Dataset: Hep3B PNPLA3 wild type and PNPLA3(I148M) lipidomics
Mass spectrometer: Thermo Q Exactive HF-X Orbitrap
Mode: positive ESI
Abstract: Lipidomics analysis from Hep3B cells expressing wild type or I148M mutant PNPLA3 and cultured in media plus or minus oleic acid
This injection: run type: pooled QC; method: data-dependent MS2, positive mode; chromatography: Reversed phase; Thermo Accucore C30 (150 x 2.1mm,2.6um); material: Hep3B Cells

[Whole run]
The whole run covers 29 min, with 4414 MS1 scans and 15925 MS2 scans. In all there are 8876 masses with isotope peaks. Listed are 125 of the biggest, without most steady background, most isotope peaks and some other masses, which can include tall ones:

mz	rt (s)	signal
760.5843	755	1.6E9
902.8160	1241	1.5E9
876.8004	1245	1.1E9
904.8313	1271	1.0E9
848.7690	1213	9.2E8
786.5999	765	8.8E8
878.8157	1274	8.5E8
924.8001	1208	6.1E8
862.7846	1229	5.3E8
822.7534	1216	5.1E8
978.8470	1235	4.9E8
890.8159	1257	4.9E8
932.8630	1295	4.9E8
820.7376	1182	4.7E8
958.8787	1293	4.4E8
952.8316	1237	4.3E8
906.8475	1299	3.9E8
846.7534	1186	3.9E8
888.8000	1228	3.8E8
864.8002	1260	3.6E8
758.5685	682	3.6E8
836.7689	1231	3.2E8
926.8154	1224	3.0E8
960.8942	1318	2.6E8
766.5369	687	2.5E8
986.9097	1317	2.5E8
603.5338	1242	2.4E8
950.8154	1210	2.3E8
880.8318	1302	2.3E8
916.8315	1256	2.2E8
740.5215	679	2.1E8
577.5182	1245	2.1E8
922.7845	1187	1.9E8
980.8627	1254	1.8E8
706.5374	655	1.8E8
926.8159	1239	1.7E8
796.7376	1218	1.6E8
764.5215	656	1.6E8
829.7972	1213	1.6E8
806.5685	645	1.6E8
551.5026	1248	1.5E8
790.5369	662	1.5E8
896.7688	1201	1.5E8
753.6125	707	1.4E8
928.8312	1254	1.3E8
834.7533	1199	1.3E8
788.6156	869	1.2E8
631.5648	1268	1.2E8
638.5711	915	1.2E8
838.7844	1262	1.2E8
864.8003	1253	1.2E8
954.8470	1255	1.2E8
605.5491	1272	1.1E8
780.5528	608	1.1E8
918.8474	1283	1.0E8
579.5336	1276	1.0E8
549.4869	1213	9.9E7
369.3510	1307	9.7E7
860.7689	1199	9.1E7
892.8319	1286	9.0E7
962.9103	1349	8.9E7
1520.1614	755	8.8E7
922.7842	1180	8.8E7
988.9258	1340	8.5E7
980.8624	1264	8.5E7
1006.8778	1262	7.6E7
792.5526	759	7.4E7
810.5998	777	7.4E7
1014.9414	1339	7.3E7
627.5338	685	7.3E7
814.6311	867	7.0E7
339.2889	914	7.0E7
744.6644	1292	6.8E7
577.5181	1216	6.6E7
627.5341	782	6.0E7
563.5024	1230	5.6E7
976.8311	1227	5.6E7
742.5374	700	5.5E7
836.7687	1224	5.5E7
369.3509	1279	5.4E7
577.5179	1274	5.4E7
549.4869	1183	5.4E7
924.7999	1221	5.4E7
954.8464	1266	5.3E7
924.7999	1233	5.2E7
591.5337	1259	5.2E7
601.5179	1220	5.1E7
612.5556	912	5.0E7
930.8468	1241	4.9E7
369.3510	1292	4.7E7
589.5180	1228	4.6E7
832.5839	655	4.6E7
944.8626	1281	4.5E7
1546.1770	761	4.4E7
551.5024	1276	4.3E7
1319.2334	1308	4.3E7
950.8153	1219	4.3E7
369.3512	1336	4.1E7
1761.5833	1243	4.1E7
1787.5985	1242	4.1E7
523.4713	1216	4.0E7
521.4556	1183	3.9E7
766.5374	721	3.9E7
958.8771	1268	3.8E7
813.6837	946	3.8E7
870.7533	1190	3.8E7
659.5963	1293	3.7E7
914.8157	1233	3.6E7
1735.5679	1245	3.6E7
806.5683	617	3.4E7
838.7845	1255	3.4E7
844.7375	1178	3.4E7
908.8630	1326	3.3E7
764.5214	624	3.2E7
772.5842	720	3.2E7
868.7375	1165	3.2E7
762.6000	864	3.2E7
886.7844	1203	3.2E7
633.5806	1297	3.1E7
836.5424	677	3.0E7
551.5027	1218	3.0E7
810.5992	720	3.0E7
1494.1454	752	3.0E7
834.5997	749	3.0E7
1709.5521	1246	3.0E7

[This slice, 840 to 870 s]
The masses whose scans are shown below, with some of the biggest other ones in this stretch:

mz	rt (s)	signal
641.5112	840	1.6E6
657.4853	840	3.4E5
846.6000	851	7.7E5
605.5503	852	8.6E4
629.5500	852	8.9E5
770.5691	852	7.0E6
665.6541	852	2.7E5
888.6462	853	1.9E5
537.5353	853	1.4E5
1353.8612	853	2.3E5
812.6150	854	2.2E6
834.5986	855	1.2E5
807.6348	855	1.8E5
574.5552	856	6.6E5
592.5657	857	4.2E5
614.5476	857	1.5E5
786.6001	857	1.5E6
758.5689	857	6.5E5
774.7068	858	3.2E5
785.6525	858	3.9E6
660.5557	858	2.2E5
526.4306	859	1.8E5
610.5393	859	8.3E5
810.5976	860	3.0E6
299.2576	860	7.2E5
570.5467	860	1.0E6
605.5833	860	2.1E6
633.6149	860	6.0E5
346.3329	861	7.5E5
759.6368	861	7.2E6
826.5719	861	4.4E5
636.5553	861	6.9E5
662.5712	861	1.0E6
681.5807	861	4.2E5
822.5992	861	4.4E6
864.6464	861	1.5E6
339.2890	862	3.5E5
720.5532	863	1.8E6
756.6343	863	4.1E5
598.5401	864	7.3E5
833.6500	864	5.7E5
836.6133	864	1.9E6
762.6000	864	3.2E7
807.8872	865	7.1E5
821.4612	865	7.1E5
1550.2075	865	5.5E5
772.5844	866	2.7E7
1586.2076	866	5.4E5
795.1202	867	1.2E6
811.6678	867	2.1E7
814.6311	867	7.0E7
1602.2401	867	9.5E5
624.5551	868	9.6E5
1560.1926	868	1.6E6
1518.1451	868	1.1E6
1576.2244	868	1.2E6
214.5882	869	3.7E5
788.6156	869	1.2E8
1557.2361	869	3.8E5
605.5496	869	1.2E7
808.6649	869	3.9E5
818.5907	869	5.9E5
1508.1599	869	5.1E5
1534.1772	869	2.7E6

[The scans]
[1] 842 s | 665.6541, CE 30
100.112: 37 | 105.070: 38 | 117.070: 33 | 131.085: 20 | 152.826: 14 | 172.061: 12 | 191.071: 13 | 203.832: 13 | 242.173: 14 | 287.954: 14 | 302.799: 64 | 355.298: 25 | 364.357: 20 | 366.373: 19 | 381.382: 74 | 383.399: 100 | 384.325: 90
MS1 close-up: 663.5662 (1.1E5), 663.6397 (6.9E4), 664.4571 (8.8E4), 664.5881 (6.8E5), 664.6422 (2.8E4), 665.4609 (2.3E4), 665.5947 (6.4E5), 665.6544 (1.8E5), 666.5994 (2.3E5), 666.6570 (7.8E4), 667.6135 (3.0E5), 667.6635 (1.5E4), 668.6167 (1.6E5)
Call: Best ion formula, uncertain: C42H85N2O3+. The spectrum may be mixed.

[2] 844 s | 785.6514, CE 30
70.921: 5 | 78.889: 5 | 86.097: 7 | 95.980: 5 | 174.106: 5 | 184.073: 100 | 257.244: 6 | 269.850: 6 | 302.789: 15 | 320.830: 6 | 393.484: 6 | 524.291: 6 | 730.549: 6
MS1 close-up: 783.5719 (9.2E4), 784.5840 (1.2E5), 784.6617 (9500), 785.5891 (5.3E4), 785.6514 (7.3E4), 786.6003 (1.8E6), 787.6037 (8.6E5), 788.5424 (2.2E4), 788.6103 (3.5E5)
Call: Lipid: SM 40:2;O2 (C45H89N2O6P, [M+H]+).
Fragment ions: m/z 184.073 C5H15NO4P+; m/z 86.097 C5H12N+

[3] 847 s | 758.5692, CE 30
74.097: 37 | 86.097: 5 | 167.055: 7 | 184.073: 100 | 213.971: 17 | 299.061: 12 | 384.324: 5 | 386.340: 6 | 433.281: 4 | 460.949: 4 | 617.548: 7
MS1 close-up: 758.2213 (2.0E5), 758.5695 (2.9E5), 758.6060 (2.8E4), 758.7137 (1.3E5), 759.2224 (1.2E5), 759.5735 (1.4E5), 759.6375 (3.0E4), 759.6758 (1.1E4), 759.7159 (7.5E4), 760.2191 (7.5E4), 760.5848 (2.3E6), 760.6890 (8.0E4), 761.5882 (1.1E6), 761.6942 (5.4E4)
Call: The ion is C42H81NO8P+.
Fragment ions: m/z 184.073 C5H15NO4P+; m/z 86.097 C5H12N+; m/z 74.097 C4H12N+

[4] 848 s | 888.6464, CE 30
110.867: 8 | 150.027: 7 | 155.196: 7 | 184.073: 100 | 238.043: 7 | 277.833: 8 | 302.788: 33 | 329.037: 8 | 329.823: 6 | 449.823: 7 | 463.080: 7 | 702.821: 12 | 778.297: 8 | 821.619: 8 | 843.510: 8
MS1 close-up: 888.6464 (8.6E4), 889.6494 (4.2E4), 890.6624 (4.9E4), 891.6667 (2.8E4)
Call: PC 44:7, C52H90NO8P, [M+H]+; phosphatidylcholine by its class-specific fragments.
Fragment ions: m/z 184.073 C5H15NO4P+

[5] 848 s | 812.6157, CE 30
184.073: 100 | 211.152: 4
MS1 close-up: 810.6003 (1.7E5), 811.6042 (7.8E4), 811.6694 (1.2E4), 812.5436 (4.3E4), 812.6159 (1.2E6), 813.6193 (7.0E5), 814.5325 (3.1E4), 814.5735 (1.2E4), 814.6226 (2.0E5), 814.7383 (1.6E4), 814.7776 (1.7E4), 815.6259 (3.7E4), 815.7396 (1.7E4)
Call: phosphatidylcholine; PC 38:3; C46H86NO8P; [M+H]+.
Fragment ions: m/z 184.073 C5H15NO4P+

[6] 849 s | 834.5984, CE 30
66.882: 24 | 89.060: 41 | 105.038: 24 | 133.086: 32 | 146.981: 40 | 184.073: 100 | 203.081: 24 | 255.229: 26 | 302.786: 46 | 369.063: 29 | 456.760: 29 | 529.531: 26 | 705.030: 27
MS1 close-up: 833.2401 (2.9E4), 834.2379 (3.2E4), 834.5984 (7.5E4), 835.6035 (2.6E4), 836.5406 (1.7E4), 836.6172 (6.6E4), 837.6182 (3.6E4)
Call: Appears at about the same time as scan 5, and together they fit one molecule, C46H86NO8P, as [M+H]+ there and [M+Na]+ here. The ion is then C46H86NNaO8P+.
Fragment ions: m/z 203.081 C7H17NaO3P+; m/z 146.981 C2H5NaO4P+

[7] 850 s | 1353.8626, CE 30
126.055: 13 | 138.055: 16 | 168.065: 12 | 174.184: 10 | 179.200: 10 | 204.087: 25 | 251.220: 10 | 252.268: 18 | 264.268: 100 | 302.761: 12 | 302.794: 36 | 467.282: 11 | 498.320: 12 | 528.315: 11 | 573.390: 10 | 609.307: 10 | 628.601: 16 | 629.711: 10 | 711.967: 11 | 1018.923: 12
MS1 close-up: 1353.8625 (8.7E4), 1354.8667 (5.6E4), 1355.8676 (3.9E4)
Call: Unassigned.

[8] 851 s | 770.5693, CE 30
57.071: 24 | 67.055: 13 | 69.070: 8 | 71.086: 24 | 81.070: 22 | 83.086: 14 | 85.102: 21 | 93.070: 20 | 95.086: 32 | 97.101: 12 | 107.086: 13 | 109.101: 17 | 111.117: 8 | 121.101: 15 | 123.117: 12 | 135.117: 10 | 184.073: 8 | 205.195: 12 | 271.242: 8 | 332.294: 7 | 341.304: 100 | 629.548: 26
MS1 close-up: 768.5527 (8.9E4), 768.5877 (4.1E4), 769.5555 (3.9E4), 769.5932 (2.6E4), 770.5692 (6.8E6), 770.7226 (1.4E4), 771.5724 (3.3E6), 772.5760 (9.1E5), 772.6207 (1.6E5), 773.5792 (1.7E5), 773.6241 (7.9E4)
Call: The ion is C43H81NO8P+.
Fragment ions: m/z 271.242 C20H31+; m/z 205.195 C15H25+; m/z 184.073 C5H15NO4P+; m/z 135.117 C10H15+; m/z 123.117 C9H15+; m/z 121.101 C9H13+; m/z 111.117 C8H15+; m/z 109.101 C8H13+; m/z 107.086 C8H11+; m/z 97.101 C7H13+; m/z 95.086 C7H11+; m/z 93.070 C7H9+; m/z 85.102 C6H13+; m/z 83.086 C6H11+; m/z 81.070 C6H9+; m/z 71.086 C5H11+; m/z 69.070 C5H9+; m/z 67.055 C5H7+; m/z 57.071 C4H9+

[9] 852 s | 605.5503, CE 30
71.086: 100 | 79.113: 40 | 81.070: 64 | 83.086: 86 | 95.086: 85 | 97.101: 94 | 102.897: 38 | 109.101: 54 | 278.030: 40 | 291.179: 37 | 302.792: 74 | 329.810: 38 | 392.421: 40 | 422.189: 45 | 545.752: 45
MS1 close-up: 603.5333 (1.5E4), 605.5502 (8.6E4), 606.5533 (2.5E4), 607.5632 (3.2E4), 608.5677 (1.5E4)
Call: Best ion formula, uncertain: C39H73O4+.
Fragment ions: m/z 109.101 C8H13+; m/z 97.101 C7H13+; m/z 95.086 C7H11+; m/z 83.086 C6H11+; m/z 81.070 C6H9+; m/z 71.086 C5H11+

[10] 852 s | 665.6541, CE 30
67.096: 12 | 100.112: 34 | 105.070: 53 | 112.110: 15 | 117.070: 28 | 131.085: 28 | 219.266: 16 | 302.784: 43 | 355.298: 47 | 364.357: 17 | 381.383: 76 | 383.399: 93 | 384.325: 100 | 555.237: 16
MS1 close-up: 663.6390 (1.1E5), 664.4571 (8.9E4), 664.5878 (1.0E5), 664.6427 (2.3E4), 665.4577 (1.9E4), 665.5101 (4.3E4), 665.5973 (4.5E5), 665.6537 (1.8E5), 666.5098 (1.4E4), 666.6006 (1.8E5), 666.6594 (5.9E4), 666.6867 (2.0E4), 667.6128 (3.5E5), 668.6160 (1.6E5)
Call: Best ion formula, uncertain: C42H85N2O3+. The spectrum may be mixed.

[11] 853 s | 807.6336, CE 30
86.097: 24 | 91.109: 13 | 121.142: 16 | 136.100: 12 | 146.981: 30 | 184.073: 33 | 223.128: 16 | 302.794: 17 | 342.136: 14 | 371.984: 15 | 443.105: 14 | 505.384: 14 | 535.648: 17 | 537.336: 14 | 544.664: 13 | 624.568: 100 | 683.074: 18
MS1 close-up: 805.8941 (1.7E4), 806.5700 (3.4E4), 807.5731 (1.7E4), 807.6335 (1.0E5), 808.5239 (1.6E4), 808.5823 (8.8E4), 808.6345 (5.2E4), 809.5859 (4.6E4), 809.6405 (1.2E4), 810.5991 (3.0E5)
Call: Elutes with scan 2, and the two masses fit one molecule, C45H89N2O6P, as [M+H]+ there and [M+Na]+ here. So this ion is probably C45H89N2NaO6P+.

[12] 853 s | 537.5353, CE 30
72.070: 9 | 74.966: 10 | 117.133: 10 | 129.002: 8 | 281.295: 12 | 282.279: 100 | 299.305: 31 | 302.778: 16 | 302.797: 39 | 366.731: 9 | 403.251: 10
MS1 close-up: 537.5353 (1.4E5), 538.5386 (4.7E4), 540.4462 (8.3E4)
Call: Best ion formula, uncertain: C34H69N2O2+.

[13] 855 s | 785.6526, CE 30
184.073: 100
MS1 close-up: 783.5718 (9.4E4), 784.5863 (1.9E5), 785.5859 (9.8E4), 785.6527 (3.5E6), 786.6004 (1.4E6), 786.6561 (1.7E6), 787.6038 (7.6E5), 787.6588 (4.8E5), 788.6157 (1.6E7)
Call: Probably SM 40:2;O2, C45H89N2O6P, as [M+H]+.
Fragment ions: m/z 184.073 C5H15NO4P+

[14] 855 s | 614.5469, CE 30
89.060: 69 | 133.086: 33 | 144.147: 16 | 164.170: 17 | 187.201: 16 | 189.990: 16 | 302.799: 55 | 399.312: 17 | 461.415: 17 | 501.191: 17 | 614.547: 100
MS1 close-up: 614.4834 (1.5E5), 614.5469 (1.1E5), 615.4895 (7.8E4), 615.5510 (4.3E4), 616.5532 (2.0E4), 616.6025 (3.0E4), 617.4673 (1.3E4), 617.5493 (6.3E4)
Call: Unassigned. The spectrum may be mixed.

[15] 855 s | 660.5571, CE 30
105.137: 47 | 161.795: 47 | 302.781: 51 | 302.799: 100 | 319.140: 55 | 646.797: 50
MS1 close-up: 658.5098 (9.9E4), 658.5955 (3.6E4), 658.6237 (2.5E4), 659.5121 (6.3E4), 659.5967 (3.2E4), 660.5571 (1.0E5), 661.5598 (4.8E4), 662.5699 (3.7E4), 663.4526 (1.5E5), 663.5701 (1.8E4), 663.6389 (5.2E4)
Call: Reads as inorganic or metal-containing ion.

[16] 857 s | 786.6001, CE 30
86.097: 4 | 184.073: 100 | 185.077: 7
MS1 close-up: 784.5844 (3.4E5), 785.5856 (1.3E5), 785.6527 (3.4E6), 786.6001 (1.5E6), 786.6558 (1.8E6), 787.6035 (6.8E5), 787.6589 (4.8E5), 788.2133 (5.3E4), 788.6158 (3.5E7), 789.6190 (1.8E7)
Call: The ion is C44H85NO8P+.
Fragment ions: m/z 184.073 C5H15NO4P+; m/z 86.097 C5H12N+

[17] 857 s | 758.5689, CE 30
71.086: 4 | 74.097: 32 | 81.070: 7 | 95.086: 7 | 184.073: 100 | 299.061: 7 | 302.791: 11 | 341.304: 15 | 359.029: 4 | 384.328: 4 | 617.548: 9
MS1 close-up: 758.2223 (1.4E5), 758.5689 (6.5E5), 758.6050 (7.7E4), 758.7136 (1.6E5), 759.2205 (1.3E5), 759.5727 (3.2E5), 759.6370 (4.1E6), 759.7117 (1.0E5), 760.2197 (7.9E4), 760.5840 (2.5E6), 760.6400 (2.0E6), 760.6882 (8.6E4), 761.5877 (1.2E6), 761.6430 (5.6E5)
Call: Best ion formula, uncertain: C42H81NO8P+.
Fragment ions: m/z 184.073 C5H15NO4P+; m/z 95.086 C7H11+; m/z 81.070 C6H9+; m/z 74.097 C4H12N+; m/z 71.086 C5H11+

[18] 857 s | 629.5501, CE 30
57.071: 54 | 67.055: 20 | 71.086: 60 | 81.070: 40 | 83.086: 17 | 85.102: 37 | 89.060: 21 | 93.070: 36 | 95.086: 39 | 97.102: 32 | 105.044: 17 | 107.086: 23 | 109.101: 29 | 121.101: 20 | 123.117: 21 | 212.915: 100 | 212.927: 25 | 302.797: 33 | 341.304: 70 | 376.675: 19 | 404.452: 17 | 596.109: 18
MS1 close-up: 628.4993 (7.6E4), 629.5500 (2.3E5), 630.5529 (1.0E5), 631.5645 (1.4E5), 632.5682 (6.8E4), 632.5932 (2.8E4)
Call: Unknown.

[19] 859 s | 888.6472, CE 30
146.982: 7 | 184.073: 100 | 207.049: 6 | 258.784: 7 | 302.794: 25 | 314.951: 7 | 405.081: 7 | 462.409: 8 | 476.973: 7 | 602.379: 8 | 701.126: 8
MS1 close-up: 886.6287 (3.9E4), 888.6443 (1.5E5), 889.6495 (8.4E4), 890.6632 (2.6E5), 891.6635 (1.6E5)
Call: Best ion formula, uncertain: C52H91NO8P+.
Fragment ions: m/z 462.409 C26H57NO3P+; m/z 184.073 C5H15NO4P+

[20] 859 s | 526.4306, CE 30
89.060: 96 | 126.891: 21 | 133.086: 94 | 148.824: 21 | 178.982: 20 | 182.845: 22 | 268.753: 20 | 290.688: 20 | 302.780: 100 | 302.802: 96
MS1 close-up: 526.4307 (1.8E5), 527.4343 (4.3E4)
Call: Best ion formula, uncertain: C27H60NO8+. Some main peaks are unassigned, so the spectrum may be mixed.

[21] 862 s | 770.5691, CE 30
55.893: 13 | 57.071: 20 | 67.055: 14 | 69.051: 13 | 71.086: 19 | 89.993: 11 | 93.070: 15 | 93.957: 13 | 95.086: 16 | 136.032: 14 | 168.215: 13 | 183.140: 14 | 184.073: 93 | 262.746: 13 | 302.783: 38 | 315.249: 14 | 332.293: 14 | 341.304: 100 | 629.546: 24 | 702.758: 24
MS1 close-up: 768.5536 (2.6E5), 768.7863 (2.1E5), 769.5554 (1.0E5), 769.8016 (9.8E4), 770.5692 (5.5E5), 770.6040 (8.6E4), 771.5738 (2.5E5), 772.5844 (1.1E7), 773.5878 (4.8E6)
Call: The ion is C43H81NO8P+.

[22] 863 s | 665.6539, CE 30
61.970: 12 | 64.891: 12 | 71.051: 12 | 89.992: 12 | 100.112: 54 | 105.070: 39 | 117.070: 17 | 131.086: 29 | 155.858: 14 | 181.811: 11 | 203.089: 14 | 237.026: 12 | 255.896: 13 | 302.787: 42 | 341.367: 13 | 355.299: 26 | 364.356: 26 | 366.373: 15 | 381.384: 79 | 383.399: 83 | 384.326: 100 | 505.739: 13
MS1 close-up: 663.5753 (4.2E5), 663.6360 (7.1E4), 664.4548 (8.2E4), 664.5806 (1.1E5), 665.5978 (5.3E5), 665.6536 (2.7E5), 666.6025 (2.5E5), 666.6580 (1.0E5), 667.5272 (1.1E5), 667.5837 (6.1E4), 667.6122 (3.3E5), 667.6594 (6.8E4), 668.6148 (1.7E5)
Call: Best ion formula, uncertain: C42H85N2O3+. The spectrum may be mixed.

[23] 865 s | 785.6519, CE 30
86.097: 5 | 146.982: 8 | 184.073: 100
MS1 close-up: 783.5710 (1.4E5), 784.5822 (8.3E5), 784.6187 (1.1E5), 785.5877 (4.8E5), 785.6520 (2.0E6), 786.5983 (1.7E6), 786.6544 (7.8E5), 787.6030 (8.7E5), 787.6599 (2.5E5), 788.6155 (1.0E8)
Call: Lipid SM 40:2;O2 (C45H89N2O6P, [M+H]+); chains and positions are not fixed.
Fragment ions: m/z 184.073 C5H15NO4P+; m/z 86.097 C5H12N+

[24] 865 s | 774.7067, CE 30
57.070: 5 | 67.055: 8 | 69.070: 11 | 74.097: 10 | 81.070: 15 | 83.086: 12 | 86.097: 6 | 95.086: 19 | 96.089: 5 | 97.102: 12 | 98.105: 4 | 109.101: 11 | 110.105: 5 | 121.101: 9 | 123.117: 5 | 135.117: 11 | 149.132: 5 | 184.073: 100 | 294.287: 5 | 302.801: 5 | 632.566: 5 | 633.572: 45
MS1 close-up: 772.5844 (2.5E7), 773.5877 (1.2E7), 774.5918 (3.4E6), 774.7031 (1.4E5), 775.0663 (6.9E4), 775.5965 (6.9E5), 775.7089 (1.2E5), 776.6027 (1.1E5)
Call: No confident match or formula. The spectrum may be mixed.

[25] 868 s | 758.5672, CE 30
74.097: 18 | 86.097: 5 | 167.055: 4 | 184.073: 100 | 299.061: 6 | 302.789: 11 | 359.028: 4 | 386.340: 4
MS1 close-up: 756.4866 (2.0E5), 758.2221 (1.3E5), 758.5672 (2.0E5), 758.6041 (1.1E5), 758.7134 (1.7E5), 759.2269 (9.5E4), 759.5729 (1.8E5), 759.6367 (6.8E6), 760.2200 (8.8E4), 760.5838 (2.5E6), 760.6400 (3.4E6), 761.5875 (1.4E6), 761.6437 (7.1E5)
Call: Lipid PC 34:2 (C42H80NO8P, [M+H]+); chains and positions are not fixed.
Fragment ions: m/z 184.073 C5H15NO4P+; m/z 86.097 C5H12N+; m/z 74.097 C4H12N+

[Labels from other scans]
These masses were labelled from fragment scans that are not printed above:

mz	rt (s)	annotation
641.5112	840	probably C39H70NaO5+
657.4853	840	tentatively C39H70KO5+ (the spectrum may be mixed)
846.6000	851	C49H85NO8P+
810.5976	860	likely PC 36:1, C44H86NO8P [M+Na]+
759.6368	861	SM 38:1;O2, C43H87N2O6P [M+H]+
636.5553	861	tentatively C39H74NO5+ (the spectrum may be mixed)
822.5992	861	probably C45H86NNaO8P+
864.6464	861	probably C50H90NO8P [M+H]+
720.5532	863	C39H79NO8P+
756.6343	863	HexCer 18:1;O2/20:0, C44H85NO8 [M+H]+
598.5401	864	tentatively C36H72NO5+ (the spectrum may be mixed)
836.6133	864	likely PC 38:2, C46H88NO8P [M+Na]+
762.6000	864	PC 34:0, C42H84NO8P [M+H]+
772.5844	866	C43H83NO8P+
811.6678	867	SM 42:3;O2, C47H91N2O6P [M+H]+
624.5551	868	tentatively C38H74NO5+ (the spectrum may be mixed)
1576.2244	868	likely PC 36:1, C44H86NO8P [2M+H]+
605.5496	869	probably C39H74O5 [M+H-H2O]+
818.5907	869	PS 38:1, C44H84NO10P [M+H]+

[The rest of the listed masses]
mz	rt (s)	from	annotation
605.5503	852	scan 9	tentatively C39H73O4+
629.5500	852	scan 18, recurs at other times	unknown (perhaps background, or a peak's tail)
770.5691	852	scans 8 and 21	C43H81NO8P+
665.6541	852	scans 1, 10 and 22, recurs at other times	tentatively C42H85N2O3+ (the spectrum may be mixed) (perhaps background, or a peak's tail)
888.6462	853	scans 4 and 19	PC 44:7, C52H90NO8P [M+H]+
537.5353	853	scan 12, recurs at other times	tentatively C34H69N2O2+ (perhaps background, or a peak's tail)
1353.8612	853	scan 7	unknown
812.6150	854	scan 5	PC 38:3, C46H86NO8P [M+H]+
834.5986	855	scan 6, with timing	probably [M+Na]+ of the molecule that gives 812.6150 (PC 38:3)
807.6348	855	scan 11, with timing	probably [M+Na]+ of the molecule that gives 785.6525 (SM 40:2;O2)
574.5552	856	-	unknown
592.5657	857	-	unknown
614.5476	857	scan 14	unknown
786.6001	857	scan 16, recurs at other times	C44H85NO8P+ (perhaps background, or a peak's tail)
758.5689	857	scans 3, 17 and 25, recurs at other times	PC 34:2, C42H80NO8P [M+H]+ (perhaps background, or a peak's tail)
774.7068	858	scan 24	unknown
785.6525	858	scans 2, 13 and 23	SM 40:2;O2, C45H89N2O6P [M+H]+
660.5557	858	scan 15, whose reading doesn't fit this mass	unknown
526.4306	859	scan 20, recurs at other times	tentatively C27H60NO8+ (the spectrum may be mixed) (perhaps background, or a peak's tail)
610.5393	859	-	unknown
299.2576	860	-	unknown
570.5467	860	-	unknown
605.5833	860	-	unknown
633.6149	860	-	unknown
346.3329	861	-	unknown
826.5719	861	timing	probably [M+K]+ of the molecule that gives 810.5976 (likely PC 36:1)
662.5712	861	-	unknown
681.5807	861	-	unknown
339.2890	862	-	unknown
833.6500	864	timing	probably [M+Na]+ of the molecule that gives 811.6678 (SM 42:3;O2)
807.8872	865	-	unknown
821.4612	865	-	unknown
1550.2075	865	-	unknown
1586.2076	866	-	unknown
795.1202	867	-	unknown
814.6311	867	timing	probably [M+H]+ of the molecule that gives 836.6133 (likely PC 38:2)
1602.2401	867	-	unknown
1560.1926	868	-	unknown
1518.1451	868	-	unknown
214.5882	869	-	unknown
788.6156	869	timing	probably [M+H]+ of the molecule that gives 1576.2244 (likely PC 36:1)
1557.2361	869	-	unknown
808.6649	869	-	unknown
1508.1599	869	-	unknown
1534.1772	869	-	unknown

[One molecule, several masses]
- At 854 s, 2 masses probably come from one molecule, PC 38:3 (C46H86NO8P): 812.6150 [M+H]+ and 834.5986 [M+Na]+.
- At 858 s, 2 masses probably come from one molecule, SM 40:2;O2 (C45H89N2O6P): 785.6525 [M+H]+ and 807.6348 [M+Na]+.
- At 860 s, 2 masses probably come from one molecule, likely PC 36:1 (C44H86NO8P): 810.5976 [M+Na]+ and 826.5719 [M+K]+.
- At 864 s, 2 masses probably come from one molecule, likely PC 38:2 (C46H88NO8P): 836.6133 [M+Na]+ and 814.6311 [M+H]+.
- At 867 s, 2 masses probably come from one molecule, SM 42:3;O2 (C47H91N2O6P): 811.6678 [M+H]+ and 833.6500 [M+Na]+.
- At 868 s, 2 masses probably come from one molecule, likely PC 36:1 (C44H86NO8P): 1576.2244 [2M+H]+ and 788.6156 [M+H]+.